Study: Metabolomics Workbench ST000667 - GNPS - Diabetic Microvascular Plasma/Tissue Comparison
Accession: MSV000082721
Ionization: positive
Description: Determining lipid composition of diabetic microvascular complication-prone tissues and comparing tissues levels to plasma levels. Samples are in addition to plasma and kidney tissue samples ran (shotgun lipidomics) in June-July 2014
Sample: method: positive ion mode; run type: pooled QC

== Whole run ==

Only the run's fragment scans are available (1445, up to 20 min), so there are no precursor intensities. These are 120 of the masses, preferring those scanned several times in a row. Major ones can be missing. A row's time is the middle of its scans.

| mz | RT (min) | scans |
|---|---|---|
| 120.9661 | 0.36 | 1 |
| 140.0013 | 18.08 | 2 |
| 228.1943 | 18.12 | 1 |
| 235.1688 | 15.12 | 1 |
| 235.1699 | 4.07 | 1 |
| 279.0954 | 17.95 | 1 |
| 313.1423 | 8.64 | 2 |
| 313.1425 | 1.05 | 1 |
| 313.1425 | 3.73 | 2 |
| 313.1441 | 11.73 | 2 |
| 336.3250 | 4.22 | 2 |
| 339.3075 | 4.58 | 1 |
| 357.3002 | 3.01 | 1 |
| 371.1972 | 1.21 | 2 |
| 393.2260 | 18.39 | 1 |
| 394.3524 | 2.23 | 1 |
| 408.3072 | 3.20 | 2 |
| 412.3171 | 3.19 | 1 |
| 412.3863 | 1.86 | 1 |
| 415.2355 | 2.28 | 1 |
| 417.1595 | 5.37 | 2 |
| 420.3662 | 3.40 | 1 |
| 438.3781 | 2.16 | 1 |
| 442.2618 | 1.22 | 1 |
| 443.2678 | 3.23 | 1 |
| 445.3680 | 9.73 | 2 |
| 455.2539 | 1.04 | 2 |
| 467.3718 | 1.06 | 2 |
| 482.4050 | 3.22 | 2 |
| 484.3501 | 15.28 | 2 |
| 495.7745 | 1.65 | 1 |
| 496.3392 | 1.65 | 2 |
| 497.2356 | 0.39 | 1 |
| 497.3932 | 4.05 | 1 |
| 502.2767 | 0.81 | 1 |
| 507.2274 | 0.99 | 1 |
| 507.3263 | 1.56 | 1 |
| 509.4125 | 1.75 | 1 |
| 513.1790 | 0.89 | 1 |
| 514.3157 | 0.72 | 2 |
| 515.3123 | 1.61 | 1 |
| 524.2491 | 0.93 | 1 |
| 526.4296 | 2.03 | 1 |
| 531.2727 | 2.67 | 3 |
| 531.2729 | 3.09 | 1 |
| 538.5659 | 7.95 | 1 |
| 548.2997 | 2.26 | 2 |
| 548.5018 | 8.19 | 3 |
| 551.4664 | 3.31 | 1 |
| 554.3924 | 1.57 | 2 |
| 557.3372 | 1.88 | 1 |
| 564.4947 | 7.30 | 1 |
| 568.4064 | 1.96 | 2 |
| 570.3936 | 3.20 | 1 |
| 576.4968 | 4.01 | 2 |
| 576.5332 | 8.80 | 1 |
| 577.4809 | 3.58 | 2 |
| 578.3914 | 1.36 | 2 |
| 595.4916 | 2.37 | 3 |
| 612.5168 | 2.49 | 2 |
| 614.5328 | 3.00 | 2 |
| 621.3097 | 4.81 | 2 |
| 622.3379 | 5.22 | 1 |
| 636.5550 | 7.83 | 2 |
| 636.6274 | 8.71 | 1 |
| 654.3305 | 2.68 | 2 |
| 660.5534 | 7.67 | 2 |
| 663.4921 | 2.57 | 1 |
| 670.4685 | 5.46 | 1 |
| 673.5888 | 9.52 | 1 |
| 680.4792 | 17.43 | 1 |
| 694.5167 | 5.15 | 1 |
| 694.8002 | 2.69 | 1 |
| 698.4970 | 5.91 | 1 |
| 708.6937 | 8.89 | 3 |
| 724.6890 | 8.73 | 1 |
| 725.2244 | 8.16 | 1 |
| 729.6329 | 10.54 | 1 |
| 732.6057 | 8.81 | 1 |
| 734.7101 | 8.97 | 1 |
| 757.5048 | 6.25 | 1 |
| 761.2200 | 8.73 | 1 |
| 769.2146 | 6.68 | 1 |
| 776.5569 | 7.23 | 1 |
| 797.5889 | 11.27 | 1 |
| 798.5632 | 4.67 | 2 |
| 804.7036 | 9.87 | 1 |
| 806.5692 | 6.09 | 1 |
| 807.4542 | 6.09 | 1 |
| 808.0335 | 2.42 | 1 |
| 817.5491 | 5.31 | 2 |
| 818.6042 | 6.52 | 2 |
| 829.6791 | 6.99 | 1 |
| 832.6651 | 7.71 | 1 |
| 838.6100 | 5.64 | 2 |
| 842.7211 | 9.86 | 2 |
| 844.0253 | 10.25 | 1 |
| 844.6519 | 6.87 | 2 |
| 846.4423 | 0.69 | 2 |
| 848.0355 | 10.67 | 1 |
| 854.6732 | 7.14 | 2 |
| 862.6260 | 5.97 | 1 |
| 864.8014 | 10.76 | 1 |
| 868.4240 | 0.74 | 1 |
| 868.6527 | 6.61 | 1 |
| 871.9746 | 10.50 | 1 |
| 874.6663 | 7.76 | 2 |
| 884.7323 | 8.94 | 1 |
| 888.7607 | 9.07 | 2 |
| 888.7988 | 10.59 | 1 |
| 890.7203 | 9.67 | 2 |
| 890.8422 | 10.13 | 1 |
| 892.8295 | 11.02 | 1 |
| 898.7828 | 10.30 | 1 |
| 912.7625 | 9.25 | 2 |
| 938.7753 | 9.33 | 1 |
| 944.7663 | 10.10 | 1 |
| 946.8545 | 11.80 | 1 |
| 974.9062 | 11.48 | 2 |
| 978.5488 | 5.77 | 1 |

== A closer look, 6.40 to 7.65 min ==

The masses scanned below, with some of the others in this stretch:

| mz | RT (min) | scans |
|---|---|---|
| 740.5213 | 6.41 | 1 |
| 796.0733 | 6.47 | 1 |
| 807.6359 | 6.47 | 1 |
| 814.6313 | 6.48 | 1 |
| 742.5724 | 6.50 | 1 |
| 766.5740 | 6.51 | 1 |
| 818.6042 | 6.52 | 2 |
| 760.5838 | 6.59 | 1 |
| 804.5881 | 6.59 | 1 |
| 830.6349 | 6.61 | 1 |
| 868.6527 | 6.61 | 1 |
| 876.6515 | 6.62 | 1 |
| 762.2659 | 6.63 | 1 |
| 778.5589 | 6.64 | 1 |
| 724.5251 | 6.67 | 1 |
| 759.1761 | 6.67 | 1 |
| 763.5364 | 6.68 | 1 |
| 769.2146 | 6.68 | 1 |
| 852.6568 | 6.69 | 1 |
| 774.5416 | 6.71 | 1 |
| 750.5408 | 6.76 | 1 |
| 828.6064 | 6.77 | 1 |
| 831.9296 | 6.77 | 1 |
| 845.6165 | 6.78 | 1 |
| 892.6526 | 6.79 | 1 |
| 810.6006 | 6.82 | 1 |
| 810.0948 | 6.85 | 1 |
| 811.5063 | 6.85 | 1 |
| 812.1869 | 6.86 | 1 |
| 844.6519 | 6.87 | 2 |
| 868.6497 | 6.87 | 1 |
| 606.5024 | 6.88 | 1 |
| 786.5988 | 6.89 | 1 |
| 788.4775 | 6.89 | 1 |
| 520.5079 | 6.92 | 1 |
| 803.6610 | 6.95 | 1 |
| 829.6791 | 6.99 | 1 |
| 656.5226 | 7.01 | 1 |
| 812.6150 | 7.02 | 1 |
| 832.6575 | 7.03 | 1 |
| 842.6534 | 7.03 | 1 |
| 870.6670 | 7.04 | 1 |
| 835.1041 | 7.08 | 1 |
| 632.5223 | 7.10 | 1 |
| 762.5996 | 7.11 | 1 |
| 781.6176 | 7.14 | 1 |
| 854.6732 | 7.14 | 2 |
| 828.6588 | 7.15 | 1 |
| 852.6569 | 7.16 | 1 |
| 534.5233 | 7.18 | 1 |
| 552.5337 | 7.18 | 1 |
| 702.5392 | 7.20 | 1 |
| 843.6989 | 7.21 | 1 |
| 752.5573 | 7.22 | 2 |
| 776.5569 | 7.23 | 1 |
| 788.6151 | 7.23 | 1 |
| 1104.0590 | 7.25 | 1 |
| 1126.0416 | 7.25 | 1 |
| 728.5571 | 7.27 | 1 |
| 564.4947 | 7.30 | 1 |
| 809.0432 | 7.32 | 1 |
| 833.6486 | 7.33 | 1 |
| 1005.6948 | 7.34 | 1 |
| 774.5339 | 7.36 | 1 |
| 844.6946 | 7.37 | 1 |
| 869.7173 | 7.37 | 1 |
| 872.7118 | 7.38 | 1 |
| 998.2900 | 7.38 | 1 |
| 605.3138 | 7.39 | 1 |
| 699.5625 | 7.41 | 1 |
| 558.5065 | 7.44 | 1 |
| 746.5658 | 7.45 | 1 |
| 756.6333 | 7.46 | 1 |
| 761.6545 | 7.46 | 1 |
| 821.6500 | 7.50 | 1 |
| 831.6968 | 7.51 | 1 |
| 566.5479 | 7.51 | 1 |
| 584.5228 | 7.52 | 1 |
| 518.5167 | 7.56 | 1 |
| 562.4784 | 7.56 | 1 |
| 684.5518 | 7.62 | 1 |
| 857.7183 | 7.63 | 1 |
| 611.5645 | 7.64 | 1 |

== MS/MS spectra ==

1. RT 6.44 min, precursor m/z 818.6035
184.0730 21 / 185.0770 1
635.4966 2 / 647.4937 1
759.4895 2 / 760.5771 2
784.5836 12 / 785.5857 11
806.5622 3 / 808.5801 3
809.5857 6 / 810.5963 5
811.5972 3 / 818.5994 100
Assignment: Lipid: PC O-40:7 (C48H84NO7P, [M+H]+).
Peak assignments:
818.5994 = precursor
184.0730 = C5H15NO4P+

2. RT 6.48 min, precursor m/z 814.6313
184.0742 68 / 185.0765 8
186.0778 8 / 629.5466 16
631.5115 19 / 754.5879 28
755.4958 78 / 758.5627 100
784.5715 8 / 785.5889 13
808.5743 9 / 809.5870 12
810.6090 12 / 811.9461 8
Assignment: phosphatidylcholine; PC 38:2; C46H88NO8P; [M+H]+.
Peak assignments:
754.5879 = C44H83O7P+•
631.5115 = C36H72O6P+
184.0742 = C5H15NO4P+

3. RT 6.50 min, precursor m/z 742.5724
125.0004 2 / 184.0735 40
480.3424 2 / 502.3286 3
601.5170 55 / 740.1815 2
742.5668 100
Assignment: ether phosphatidylcholine; PC O-34:3; C42H80NO7P; [M+H]+.
Peak assignments:
502.3286 = C26H49NO6P+
184.0735 = C5H15NO4P+

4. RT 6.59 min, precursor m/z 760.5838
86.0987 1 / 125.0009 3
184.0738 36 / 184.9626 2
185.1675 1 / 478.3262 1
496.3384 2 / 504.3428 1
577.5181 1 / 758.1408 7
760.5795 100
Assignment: Fragments are those of a phosphatidylcholine. Mass fits PC 34:1, C42H82NO8P, as [M+H]+.
Peak assignments:
760.5795 = precursor
184.0738 = C5H15NO4P+
125.0009 = C2H6O4P+

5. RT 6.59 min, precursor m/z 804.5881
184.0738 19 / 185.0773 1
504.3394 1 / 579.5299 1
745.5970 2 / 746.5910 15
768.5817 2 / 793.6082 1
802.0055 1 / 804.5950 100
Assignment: Precursor ion composition C47H83NO7P+; no structure assigned.
Peak assignments:
804.5950 = precursor
746.5910 = C45H81NO5P+ (loss of C2H2O2)
184.0738 = C5H15NO4P+

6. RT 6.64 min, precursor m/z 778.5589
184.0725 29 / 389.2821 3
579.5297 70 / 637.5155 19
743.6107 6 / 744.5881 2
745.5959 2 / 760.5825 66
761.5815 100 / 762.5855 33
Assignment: Reads as siloxane background ion. A better scan would help confirm this. Estimated probability 0.92.

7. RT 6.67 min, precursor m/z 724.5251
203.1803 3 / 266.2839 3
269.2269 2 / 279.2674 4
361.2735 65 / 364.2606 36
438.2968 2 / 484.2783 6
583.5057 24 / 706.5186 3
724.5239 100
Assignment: [M+H]+ of PE O-36:5, C41H74NO7P; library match, given at the level the spectrum supports.
Peak assignments:
724.5239 = precursor
438.2968 = C21H45NO6P+
364.2606 = C18H39NO4P+
361.2735 = C23H37O3+
269.2269 = C20H29+
266.2839 = C18H36N+
203.1803 = C15H23+

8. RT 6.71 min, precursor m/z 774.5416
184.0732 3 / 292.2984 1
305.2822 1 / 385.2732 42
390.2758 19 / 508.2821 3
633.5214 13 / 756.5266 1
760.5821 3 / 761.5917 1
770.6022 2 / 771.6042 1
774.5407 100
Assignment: The ion is C45H77NO7P+. Estimated probability 1.00.
Peak assignments:
774.5407 = precursor
508.2821 = C27H43NO6P+
390.2758 = C24H38O4+•
184.0732 = C5H15NO4P+

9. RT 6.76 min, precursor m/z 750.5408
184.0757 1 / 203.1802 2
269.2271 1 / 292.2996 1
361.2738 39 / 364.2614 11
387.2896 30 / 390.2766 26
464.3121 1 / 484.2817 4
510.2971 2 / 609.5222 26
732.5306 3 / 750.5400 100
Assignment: PE O-38:6, C43H76NO7P, [M+H]+ (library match). Compound class: ether phosphatidylethanolamine.
Peak assignments:
750.5400 = precursor
484.2817 = C25H43NO6P+
390.2766 = C20H41NO4P+
387.2896 = C25H39O3+
364.2614 = C18H39NO4P+
361.2738 = C23H37O3+
292.2996 = C20H38N+
269.2271 = C20H29+
203.1802 = C15H23+
184.0757 = C12H10NO+

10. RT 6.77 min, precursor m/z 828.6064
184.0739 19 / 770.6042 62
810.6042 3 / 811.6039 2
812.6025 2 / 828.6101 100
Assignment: Tentatively the lipid PC 38:3;O (C46H86NO9P, [M+H]+). Estimated probability 0.65.
Peak assignments:
828.6101 = precursor
810.6042 = C46H85NO8P+ (loss of H2O)
770.6042 = C44H85NO7P+ (loss of C2H2O2)
184.0739 = C5H15NO4P+

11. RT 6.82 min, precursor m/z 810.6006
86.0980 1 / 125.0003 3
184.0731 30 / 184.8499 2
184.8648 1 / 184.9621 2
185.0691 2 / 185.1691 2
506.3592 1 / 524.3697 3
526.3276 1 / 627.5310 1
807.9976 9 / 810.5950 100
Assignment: Level 3: PC 38:4 | C46H84NO8P | [M+H]+.
Peak assignments:
810.5950 = precursor
184.0731 = C5H15NO4P+
125.0003 = C2H6O4P+

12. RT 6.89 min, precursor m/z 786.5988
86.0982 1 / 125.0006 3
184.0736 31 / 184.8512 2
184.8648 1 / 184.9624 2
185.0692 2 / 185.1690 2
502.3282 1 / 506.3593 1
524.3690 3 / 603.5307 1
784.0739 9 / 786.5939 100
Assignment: Lipid: PC 36:2 (C44H84NO8P, [M+H]+).
Peak assignments:
786.5939 = precursor
184.0736 = C5H15NO4P+
125.0006 = C2H6O4P+

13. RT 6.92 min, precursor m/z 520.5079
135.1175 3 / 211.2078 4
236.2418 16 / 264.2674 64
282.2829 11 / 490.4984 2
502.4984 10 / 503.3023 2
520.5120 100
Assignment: [M+H-H2O]+ of Cer 18:1;O2/16:0, C34H67NO3 (rule-based lipid annotation).
Peak assignments:
520.5120 = precursor
502.4984 = C34H64NO+ (loss of H2O)
135.1175 = C10H15+

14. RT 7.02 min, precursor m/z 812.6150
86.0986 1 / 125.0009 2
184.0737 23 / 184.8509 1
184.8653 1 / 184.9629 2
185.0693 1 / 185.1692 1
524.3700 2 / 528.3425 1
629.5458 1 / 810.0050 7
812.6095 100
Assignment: Level 3: PC 38:3 | C46H86NO8P | [M+H]+.
Peak assignments:
812.6095 = precursor
524.3700 = C26H55NO7P+
184.0737 = C5H15NO4P+
125.0009 = C2H6O4P+

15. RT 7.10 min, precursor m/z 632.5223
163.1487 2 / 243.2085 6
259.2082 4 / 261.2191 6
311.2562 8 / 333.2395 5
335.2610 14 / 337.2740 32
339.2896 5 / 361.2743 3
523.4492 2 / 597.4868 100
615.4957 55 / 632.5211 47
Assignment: C39H70NO5+; most likely C39H66O5 as [M+NH4]+. No structure assigned. Estimated probability 0.98. Class: Glycerolipids.
Peak assignments:
632.5211 = precursor
597.4868 = C39H65O4+ (loss of H2O + NH3)
339.2896 = C21H39O3+
337.2740 = C21H37O3+

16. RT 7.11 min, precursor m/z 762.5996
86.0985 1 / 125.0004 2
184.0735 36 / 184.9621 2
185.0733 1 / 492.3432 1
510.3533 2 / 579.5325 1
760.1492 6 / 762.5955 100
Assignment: Level 3: PC 34:0 | C42H84NO8P | [M+H]+.
Peak assignments:
762.5955 = precursor
184.0735 = C5H15NO4P+
125.0004 = C2H6O4P+

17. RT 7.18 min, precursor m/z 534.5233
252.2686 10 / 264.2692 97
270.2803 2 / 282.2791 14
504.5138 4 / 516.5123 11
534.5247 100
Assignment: The ion is C35H68NO2+. Estimated probability 1.00. Class: Sphingolipids.
Peak assignments:
534.5247 = precursor
282.2791 = C18H36NO+
264.2692 = C18H34N+
252.2686 = C17H34N+

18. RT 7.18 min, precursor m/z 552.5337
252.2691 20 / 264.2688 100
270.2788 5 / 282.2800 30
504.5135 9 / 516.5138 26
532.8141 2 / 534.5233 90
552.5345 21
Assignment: Level 3: Cer 18:1;O2/17:0 | C35H69NO3 | [M+H]+.
Peak assignments:
552.5345 = precursor
534.5233 = C35H68NO2+ (loss of H2O)
516.5138 = C35H66NO+ (loss of 2 H2O)
504.5135 = C34H66NO+ (loss of CH4O2)
282.2800 = C18H36NO+
270.2788 = C17H36NO+
264.2688 = C18H34N+
252.2691 = C17H34N+

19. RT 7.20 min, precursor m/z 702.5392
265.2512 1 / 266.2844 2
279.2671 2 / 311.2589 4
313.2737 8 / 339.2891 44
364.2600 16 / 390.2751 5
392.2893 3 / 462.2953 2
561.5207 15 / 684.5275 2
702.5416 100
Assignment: The ion is C39H77NO7P+. Estimated probability 1.00.
Peak assignments:
702.5416 = precursor
364.2600 = C22H36O4+•
339.2891 = C21H39O3+
313.2737 = C19H37O3+
311.2589 = C19H35O3+

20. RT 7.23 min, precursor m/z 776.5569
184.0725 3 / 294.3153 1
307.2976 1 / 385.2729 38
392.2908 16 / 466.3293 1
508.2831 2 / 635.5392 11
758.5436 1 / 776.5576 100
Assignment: The ion is C45H79NO7P+. Estimated probability 1.00. Class: Glycerophospholipids.
Peak assignments:
776.5576 = precursor
508.2831 = C27H43NO6P+

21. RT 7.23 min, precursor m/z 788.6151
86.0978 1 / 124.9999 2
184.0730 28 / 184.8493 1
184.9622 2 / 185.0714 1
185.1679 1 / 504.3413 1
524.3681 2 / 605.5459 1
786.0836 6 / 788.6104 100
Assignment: PC 36:1, C44H86NO8P, [M+H]+; phosphatidylcholine by its class-specific fragments.
Peak assignments:
788.6104 = precursor
184.0730 = C5H15NO4P+
124.9999 = C2H6O4P+

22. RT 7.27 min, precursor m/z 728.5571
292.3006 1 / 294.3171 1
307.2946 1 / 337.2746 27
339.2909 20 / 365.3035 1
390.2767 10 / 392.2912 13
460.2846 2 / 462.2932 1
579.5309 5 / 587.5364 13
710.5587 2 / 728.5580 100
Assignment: C41H79NO7P+; most likely C41H78NO7P as [M+H]+. No structure assigned. Estimated probability 0.99. Class: Glycerophospholipids.
Peak assignments:
728.5580 = precursor
460.2846 = C23H43NO6P+
392.2912 = C24H40O4+•
390.2767 = C20H41NO4P+
339.2909 = C21H39O3+
337.2746 = C21H37O3+

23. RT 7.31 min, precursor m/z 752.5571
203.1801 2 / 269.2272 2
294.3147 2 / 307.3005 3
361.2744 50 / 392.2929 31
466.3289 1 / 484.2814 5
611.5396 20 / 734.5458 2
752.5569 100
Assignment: [M+H]+ of PE O-38:5, C43H78NO7P. Estimated probability 0.99.
Peak assignments:
752.5569 = precursor
611.5396 = C41H71O3+
484.2814 = C25H43NO6P+
392.2929 = C20H43NO4P+
361.2744 = C23H37O3+
307.3005 = C21H39O+
203.1801 = C15H23+

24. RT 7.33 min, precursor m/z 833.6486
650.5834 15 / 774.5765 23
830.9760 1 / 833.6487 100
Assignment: [M+Na]+ of SM 42:3;O2, C47H91N2O6P. Estimated probability 0.97.
Peak assignments:
833.6487 = precursor
774.5765 = C44H82NNaO6P+ (loss of C3H9N)

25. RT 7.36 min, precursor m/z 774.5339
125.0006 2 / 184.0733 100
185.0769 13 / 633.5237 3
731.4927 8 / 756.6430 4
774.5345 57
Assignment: Ion formula probably C43H78NNaO7P+. Estimated probability 0.69. Class: Glycerophospholipids. A better scan would help confirm this.

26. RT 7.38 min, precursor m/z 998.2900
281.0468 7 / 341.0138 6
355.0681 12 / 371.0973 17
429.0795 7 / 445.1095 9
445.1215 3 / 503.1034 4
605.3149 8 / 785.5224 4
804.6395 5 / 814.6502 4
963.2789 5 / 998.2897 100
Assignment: Reads as siloxane background ion. A better scan would help confirm this. Estimated probability 0.93.

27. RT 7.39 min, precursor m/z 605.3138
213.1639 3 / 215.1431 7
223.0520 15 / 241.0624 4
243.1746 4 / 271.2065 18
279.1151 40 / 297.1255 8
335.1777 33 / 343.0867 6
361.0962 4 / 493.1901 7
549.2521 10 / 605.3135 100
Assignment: Formula C33H50O6P2, ion [M+H]+. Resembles Bis (2,4-di-tert-butylphenyl) pentaerythritol diphosphite (CC(C)(C)c1ccc(OP2OCC3(CO2)COP(Oc2ccc(C(C)(C)C)cc2C(C)(C)C)OC3)c(C(C)(C)C)c1) but not peak for peak; possibly an isomer.
Peak assignments:
605.3135 = precursor
335.1777 = C19H28O3P+
279.1151 = C15H20O3P+
271.2065 = C19H27O+
243.1746 = C17H23O+
223.0520 = C11H12O3P+
215.1431 = C15H19O+
213.1639 = C16H21+

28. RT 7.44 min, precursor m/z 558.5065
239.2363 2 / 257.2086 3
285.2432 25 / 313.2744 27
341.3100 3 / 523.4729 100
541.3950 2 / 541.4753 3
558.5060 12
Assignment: Level 3: DG 14:0_16:0 | C33H64O5 | [M+NH4]+.
Peak assignments:
558.5060 = precursor
523.4729 = C33H63O4+ (loss of H2O + NH3)
313.2744 = C19H37O3+
285.2432 = C17H33O3+

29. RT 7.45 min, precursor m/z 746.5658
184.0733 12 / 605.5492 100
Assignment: The ion is C41H81NO8P+. Estimated probability 1.00. Class: Glycerophospholipids.
Peak assignments:
605.5492 = C39H73O4+
184.0733 = C5H15NO4P+

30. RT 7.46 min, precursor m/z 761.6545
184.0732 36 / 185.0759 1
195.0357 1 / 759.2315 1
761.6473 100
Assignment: Fragments are those of a sphingomyelin. Mass fits SM 38:0;O2, C43H89N2O6P, as [M+H]+. Sum composition; the individual chains are not resolved.
Peak assignments:
761.6473 = precursor
184.0732 = C5H15NO4P+

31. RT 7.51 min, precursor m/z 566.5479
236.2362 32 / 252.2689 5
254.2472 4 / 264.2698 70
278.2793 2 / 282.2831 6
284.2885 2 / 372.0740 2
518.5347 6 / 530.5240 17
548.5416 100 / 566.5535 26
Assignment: Ion formula probably C36H72NO3+. Another ion of the same compound would help confirm this. Estimated probability 0.67.
Peak assignments:
566.5535 = precursor
548.5416 = C36H70NO2+ (loss of H2O)
264.2698 = C18H34N+
252.2689 = C17H34N+

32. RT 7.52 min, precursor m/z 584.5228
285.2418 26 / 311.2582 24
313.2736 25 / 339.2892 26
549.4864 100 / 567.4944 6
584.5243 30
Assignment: Level 3: DG 32:1 | C35H66O5 | [M+NH4]+.
Peak assignments:
584.5243 = precursor
549.4864 = C35H65O4+ (loss of H2O + NH3)
339.2892 = C21H39O3+
313.2736 = C19H37O3+
311.2582 = C19H35O3+
285.2418 = C17H33O3+

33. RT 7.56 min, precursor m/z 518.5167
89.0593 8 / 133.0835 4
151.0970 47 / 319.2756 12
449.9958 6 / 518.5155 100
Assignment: Ion formula probably C31H68NO4+. Estimated probability 0.72.
Chance of each structure for C31H64O4 [M+NH4]+:
2-[2-(2-pentacosoxyethoxy)ethoxy]ethanol, CCCCCCCCCCCCCCCCCCCCCCCCCOCCOCCOCCO: 39%
1-[2-[2-(2-dodecoxyethoxy)ethoxy]ethoxy]tridecane, CCCCCCCCCCCCCOCCOCCOCCOCCCCCCCCCCCC: 19%
something else: 42%
Peak assignments:
518.5155 = precursor
151.0970 = C6H15O4+

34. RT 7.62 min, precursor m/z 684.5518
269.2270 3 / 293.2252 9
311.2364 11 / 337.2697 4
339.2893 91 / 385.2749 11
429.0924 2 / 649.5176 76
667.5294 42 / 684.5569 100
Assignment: diacylglycerol; DG 18:1_22:6; C43H70O5; [M+NH4]+. Double-bond positions are not determined.
Peak assignments:
684.5569 = precursor
667.5294 = C43H71O5+ (loss of NH3)
649.5176 = C43H69O4+ (loss of H2O + NH3)
385.2749 = C25H37O3+
339.2893 = C21H39O3+
311.2364 = C22H31O+

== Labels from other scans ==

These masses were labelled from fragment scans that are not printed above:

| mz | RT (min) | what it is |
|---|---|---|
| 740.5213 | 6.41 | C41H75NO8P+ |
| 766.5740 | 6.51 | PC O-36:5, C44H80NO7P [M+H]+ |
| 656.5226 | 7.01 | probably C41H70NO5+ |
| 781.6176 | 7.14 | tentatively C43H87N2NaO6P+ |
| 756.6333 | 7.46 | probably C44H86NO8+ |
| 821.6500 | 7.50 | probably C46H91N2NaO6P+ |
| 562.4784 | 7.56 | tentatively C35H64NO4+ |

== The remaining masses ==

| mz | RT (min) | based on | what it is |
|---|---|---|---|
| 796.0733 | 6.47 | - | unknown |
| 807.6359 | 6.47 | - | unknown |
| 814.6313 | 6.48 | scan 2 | PC 38:2, C46H88NO8P [M+H]+ |
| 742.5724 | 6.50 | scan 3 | PC O-34:3, C42H80NO7P [M+H]+ |
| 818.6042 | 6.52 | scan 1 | PC O-40:7, C48H84NO7P [M+H]+ |
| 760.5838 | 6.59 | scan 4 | PC 34:1, C42H82NO8P [M+H]+ |
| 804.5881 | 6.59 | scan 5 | C47H83NO7P+ |
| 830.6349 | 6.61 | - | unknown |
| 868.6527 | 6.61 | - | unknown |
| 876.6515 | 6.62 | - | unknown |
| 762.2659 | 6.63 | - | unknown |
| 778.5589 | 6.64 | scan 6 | probably a siloxane background ion |
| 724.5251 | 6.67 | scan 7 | putatively PE O-36:5, C41H74NO7P [M+H]+ |
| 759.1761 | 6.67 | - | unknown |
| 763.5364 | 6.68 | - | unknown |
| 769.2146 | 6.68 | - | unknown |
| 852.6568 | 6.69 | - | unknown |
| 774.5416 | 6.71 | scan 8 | C45H77NO7P+ |
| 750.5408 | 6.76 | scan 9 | putatively PE O-38:6, C43H76NO7P [M+H]+ |
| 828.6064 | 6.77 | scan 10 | tentatively PC 38:3;O, C46H86NO9P [M+H]+ |
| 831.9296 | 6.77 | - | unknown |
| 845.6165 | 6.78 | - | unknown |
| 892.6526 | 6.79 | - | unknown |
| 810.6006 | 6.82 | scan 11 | PC 38:4, C46H84NO8P [M+H]+ |
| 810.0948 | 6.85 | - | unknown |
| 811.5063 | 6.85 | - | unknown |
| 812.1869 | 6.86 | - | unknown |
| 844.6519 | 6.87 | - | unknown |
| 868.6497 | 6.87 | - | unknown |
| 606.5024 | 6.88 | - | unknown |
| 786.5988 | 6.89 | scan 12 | PC 36:2, C44H84NO8P [M+H]+ |
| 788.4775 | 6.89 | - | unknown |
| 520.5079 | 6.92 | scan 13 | Cer 18:1;O2/16:0, C34H67NO3 [M+H-H2O]+ |
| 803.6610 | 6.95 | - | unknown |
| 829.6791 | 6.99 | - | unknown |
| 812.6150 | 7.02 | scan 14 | PC 38:3, C46H86NO8P [M+H]+ |
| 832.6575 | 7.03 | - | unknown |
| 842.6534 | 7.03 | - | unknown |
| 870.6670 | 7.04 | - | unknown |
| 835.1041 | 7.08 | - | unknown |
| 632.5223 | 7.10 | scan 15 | probably C39H66O5 [M+NH4]+ |
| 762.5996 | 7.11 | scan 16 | PC 34:0, C42H84NO8P [M+H]+ |
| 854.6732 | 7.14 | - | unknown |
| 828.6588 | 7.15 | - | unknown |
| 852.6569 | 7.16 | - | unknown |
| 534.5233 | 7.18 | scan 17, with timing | probably [M+H-H2O]+ of the molecule that gives 552.5337 (Cer 18:1;O2/17:0) |
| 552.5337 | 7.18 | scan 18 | Cer 18:1;O2/17:0, C35H69NO3 [M+H]+ |
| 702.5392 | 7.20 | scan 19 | C39H77NO7P+ |
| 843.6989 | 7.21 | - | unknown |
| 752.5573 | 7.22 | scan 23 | PE O-38:5, C43H78NO7P [M+H]+ |
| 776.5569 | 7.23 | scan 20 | C45H79NO7P+ |
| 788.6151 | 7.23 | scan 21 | PC 36:1, C44H86NO8P [M+H]+ |
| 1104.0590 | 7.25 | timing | probably [2M+H]+ of the molecule that gives 552.5337 (Cer 18:1;O2/17:0) |
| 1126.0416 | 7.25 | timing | probably [2M+Na]+ of the molecule that gives 552.5337 (Cer 18:1;O2/17:0) |
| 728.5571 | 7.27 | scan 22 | probably C41H78NO7P [M+H]+ |
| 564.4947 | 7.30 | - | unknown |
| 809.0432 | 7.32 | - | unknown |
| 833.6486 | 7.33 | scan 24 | SM 42:3;O2, C47H91N2O6P [M+Na]+ |
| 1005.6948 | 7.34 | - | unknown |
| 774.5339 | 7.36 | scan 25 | tentatively C43H78NNaO7P+ |
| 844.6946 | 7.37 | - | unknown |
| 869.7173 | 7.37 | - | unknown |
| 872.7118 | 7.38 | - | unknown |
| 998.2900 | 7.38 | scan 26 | probably a siloxane background ion |
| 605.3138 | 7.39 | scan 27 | tentatively Bis (2,4-di-tert-butylphenyl) pentaerythritol diphosphite or an isomer, C33H50O6P2 [M+H]+, usually a lab contaminant |
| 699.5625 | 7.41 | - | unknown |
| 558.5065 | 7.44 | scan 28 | DG 14:0_16:0, C33H64O5 [M+NH4]+ |
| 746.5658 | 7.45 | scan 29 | C41H81NO8P+ |
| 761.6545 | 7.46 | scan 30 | SM 38:0;O2, C43H89N2O6P [M+H]+ |
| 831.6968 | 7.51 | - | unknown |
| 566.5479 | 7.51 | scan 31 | tentatively C36H72NO3+ |
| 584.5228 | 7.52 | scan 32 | DG 32:1, C35H66O5 [M+NH4]+ |
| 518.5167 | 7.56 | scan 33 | tentatively C31H68NO4+ |
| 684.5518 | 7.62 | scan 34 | DG 18:1_22:6, C43H70O5 [M+NH4]+ |
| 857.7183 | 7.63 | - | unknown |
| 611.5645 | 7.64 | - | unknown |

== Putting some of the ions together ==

- At 7.18 min, 4 masses probably come from one molecule, Cer 18:1;O2/17:0 (C35H69NO3): 552.5337 [M+H]+, 534.5233 [M+H-H2O]+, 1104.0590 [2M+H]+ and 1126.0416 [2M+Na]+.